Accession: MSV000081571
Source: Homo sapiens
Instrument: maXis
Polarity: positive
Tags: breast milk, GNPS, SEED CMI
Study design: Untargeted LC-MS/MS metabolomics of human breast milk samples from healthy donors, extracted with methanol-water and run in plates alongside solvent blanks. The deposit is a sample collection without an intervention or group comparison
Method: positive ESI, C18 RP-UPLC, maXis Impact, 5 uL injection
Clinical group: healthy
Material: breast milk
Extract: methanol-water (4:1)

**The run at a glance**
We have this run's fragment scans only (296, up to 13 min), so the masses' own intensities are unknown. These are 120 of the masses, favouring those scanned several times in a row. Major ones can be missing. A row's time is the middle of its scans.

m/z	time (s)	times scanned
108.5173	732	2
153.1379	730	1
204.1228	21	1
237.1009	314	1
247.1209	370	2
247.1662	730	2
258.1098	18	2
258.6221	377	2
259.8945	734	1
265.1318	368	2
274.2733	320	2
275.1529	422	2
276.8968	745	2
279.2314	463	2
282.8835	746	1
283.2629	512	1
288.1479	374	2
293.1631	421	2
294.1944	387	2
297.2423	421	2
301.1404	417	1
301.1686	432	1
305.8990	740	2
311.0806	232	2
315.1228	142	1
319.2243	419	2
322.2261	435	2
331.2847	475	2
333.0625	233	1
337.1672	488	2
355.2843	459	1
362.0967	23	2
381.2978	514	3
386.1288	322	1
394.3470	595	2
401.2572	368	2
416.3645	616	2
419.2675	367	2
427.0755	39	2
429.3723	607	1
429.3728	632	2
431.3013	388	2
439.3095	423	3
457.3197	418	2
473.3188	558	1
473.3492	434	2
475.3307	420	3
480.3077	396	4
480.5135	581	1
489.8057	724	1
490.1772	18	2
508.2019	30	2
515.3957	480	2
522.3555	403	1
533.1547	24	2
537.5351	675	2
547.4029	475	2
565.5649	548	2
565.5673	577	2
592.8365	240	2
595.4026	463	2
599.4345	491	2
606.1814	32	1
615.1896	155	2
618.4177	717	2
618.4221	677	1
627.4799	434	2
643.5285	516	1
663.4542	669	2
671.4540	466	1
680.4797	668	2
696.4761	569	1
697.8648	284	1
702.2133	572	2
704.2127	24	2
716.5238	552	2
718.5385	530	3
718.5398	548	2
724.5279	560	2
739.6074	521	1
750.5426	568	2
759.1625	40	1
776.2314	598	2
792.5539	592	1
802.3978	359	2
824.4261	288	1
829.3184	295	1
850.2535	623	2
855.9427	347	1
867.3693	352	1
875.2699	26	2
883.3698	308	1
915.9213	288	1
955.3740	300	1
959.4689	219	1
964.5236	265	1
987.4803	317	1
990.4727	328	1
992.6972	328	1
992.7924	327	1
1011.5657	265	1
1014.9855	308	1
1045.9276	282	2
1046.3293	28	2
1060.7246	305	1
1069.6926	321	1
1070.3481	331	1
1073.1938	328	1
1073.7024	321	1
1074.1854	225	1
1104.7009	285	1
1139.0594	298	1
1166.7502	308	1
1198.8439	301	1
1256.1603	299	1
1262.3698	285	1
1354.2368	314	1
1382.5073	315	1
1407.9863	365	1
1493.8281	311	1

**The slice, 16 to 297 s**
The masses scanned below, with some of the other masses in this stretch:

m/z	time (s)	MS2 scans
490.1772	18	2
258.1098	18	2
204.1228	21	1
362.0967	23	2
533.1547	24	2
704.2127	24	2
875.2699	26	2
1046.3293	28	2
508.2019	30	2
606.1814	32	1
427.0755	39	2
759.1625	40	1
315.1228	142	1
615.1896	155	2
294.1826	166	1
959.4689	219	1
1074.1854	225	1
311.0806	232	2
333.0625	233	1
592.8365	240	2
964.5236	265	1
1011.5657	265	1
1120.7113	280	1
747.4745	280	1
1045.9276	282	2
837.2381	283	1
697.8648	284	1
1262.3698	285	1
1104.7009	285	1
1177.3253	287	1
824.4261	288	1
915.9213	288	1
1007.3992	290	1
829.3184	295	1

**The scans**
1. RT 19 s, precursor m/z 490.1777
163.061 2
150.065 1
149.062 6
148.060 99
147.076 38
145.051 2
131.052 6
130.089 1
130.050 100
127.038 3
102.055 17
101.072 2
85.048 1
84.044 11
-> Probably not a sample metabolite as such: magnesium adduct ion, MgC17H30N4O11+.

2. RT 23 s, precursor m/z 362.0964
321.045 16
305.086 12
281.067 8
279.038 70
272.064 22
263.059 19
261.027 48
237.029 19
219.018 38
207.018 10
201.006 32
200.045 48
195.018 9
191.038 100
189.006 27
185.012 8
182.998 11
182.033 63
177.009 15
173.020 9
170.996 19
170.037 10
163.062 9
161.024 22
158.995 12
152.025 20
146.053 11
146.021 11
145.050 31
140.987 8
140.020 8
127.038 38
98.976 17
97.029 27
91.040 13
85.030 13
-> Neutral losses: C6H10O5 to 200.045, C6H12O6 to 182.033.

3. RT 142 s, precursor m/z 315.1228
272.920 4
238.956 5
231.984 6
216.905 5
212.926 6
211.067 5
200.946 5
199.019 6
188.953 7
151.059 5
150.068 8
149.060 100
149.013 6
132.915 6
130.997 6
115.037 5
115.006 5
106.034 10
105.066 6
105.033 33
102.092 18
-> Tentatively Diethylene glycol dibenzoate, O=C(OCCOCCOC(=O)c1ccccc1)c1ccccc1 (C18H18O5, [M+H]+).
Chance of each structure for C18H18O5 [M+H]+:
- Diethylene glycol dibenzoate, O=C(OCCOCCOC(=O)c1ccccc1)c1ccccc1: 0.70
- none of these: 0.30
Peak formulas, by exact mass:
- 105.033 C7H5O+
- 130.997 C4H3O5+
- 149.060 C9H9O2+

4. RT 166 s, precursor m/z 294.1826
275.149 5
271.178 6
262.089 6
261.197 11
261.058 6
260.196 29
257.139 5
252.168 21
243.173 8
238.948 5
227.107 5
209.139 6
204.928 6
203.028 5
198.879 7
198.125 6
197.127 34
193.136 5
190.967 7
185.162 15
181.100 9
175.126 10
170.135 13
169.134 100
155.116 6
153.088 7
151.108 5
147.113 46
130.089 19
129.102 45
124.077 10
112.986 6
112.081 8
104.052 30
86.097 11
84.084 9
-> Neutral losses: H2S to 260.196. By mass alone: 169.134 C9H17N2O+, 151.108 C5H15N2O3+, 86.097 C5H12N+.

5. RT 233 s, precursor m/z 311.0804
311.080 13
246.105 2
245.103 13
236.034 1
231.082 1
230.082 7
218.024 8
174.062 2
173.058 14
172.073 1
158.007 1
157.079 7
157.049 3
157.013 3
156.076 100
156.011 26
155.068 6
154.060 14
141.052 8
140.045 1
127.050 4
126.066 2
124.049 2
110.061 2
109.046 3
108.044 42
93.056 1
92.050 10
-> Likely Sulfadimethoxine, COc1cc(NS(=O)(=O)c2ccc(N)cc2)nc(OC)n1 (C12H14N4O4S, [M+H]+). Class: Benzene and substituted derivatives.
Chance of each structure for C12H14N4O4S [M+H]+:
- Sulfadimethoxine, COc1cc(NS(=O)(=O)c2ccc(N)cc2)nc(OC)n1: 0.78
- sulphamoprine, COc1cc(OC)nc(NS(=O)(=O)c2ccc(N)cc2)n1: 0.09
- Sulfadoxine, COc1ncnc(NS(=O)(=O)c2ccc(N)cc2)c1OC: 0.05
- none of these: 0.08
Peak formulas, by exact mass:
- 92.050 C6H6N+ (*c1ccc(N)cc1)
- 108.044 C6H6NO+
- 127.050 C5H7N2O2+
- 154.060 C6H8N3O2+ (*Nc1cc(OC)nc(OC)n1)
- 156.011 C6H6NO2S+ (*S(=O)(=O)c1ccc(N)cc1)
- 156.076 C6H10N3O2+ (*Nc1cc(OC)nc(OC)n1)
- 173.058 C9H7N3O+•
- 218.024 C6H8N3O4S+ (*S(=O)(=O)Nc1cc(OC)nc(OC)n1)
- 245.103 C12H13N4O2+ loss of H2O2S
- 311.080 C12H15N4O4S+ precursor

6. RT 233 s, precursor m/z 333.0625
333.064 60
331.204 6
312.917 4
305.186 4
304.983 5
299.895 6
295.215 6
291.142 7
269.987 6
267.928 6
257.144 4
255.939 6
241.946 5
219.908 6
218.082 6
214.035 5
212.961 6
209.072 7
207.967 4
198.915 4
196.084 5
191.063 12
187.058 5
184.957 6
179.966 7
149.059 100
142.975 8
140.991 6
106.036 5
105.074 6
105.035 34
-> Comes out with scan 5, and together they fit one molecule, C12H14N4O4S, as [M+H]+ there and [M+Na]+ here. Likely Sulfadimethoxine, COc1cc(NS(=O)(=O)c2ccc(N)cc2)nc(OC)n1 (C12H14N4O4S, [M+Na]+). Class: Benzene and substituted derivatives. This ion alone may not settle the call.
Peak formulas, by exact mass:
- 140.991 C2H2N2NaO4+
- 149.059 C9H9O2+
- 191.063 C10H11N2S+
- 196.084 C10H11N3Na+
- 333.064 C12H14N4NaO4S+ precursor

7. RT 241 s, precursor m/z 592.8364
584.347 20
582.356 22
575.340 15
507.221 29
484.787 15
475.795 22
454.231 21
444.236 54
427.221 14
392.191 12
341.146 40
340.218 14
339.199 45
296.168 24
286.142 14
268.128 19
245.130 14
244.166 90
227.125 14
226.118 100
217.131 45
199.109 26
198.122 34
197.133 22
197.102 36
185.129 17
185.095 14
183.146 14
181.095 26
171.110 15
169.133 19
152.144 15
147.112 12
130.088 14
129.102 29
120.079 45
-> By mass alone: 147.112 C6H15N2O2+, 129.102 C6H13N2O+.

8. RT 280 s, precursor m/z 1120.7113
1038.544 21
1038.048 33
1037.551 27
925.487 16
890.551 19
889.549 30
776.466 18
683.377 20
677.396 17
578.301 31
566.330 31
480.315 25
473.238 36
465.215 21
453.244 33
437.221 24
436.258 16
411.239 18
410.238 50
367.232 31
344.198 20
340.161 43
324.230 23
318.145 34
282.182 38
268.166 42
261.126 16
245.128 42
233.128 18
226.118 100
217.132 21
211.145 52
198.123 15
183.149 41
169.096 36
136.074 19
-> Unknown.

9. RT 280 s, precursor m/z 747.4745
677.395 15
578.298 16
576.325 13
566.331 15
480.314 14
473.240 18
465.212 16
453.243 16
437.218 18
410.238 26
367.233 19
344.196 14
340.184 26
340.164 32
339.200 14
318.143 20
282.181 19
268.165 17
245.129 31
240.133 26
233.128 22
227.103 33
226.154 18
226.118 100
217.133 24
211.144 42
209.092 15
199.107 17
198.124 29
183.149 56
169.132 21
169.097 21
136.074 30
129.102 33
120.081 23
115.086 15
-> By mass alone: 120.081 C8H10N+.

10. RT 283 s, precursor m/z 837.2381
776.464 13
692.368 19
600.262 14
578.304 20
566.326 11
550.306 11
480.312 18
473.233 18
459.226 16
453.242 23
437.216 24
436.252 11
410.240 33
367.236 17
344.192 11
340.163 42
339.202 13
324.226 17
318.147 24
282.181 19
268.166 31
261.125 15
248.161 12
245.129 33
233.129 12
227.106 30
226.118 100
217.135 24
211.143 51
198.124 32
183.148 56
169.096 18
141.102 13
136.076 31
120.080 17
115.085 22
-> By mass alone: 141.102 C7H13N2O+, 136.076 C8H10NO+, 120.080 C8H10N+.

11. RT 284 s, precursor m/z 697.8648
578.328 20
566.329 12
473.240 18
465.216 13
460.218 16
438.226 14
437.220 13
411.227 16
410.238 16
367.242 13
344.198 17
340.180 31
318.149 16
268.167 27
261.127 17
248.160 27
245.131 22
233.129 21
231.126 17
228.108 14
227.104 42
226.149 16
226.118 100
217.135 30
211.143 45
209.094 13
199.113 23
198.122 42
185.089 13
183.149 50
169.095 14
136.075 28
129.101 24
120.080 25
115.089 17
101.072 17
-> By mass alone: 120.080 C8H10N+, 101.072 C4H9N2O+.

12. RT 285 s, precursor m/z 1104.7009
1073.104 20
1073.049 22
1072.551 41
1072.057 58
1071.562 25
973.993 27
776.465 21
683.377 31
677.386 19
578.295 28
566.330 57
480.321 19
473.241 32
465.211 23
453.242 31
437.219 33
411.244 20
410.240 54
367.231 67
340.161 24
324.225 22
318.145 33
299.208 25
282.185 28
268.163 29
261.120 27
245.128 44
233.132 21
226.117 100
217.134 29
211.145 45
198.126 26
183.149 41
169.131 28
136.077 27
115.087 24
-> By mass alone: 136.077 C8H10NO+, 115.087 C5H11N2O+.

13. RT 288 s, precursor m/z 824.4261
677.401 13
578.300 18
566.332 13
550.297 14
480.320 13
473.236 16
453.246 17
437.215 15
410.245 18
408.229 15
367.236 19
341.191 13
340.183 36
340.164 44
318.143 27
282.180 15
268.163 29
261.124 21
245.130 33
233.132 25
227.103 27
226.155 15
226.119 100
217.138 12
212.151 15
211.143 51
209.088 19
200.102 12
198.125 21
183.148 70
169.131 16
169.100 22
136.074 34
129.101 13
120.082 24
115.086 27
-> By mass alone: 115.086 C5H11N2O+.

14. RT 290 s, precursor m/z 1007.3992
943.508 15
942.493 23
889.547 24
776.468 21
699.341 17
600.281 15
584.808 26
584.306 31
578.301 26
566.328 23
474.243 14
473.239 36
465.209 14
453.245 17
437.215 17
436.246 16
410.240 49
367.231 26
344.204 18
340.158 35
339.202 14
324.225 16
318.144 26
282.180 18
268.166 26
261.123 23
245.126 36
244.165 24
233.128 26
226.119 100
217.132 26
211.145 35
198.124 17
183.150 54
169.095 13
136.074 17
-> No annotation.

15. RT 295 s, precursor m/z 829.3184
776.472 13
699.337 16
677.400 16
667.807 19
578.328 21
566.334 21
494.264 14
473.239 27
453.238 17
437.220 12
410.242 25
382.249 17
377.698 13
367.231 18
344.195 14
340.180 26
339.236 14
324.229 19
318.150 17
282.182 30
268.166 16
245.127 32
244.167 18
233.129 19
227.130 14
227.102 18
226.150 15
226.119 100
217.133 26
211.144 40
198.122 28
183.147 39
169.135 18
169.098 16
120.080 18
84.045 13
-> By mass alone: 120.080 C8H10N+, 84.045 C4H6NO+.

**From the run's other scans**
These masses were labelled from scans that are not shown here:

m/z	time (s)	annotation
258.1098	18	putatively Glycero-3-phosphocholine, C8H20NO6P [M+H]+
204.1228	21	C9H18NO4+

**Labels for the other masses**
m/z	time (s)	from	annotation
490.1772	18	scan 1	probably a magnesium adduct ion
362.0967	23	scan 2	not assigned
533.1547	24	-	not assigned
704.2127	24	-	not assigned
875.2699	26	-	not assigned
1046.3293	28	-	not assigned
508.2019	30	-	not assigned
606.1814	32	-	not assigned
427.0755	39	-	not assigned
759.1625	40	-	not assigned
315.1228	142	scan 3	tentatively Diethylene glycol dibenzoate, C18H18O5 [M+H]+, usually a lab contaminant
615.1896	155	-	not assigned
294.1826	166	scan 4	not assigned
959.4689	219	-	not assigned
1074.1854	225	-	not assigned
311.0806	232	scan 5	likely Sulfadimethoxine, C12H14N4O4S [M+H]+, often an added standard
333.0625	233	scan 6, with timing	probably [M+Na]+ of the molecule that gives 311.0806 (likely Sulfadimethoxine), often an added standard
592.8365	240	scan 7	not assigned
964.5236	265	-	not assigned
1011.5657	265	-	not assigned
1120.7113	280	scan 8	not assigned
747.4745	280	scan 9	not assigned
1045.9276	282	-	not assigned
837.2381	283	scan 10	not assigned
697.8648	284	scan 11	not assigned
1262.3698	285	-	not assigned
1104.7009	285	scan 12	not assigned
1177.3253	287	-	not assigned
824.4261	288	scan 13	not assigned
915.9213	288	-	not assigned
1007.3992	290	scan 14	not assigned
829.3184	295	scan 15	not assigned

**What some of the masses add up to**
- At 232 s, 2 masses probably come from one molecule, likely Sulfadimethoxine (C12H14N4O4S), often an added standard: 311.0806 [M+H]+ and 333.0625 [M+Na]+.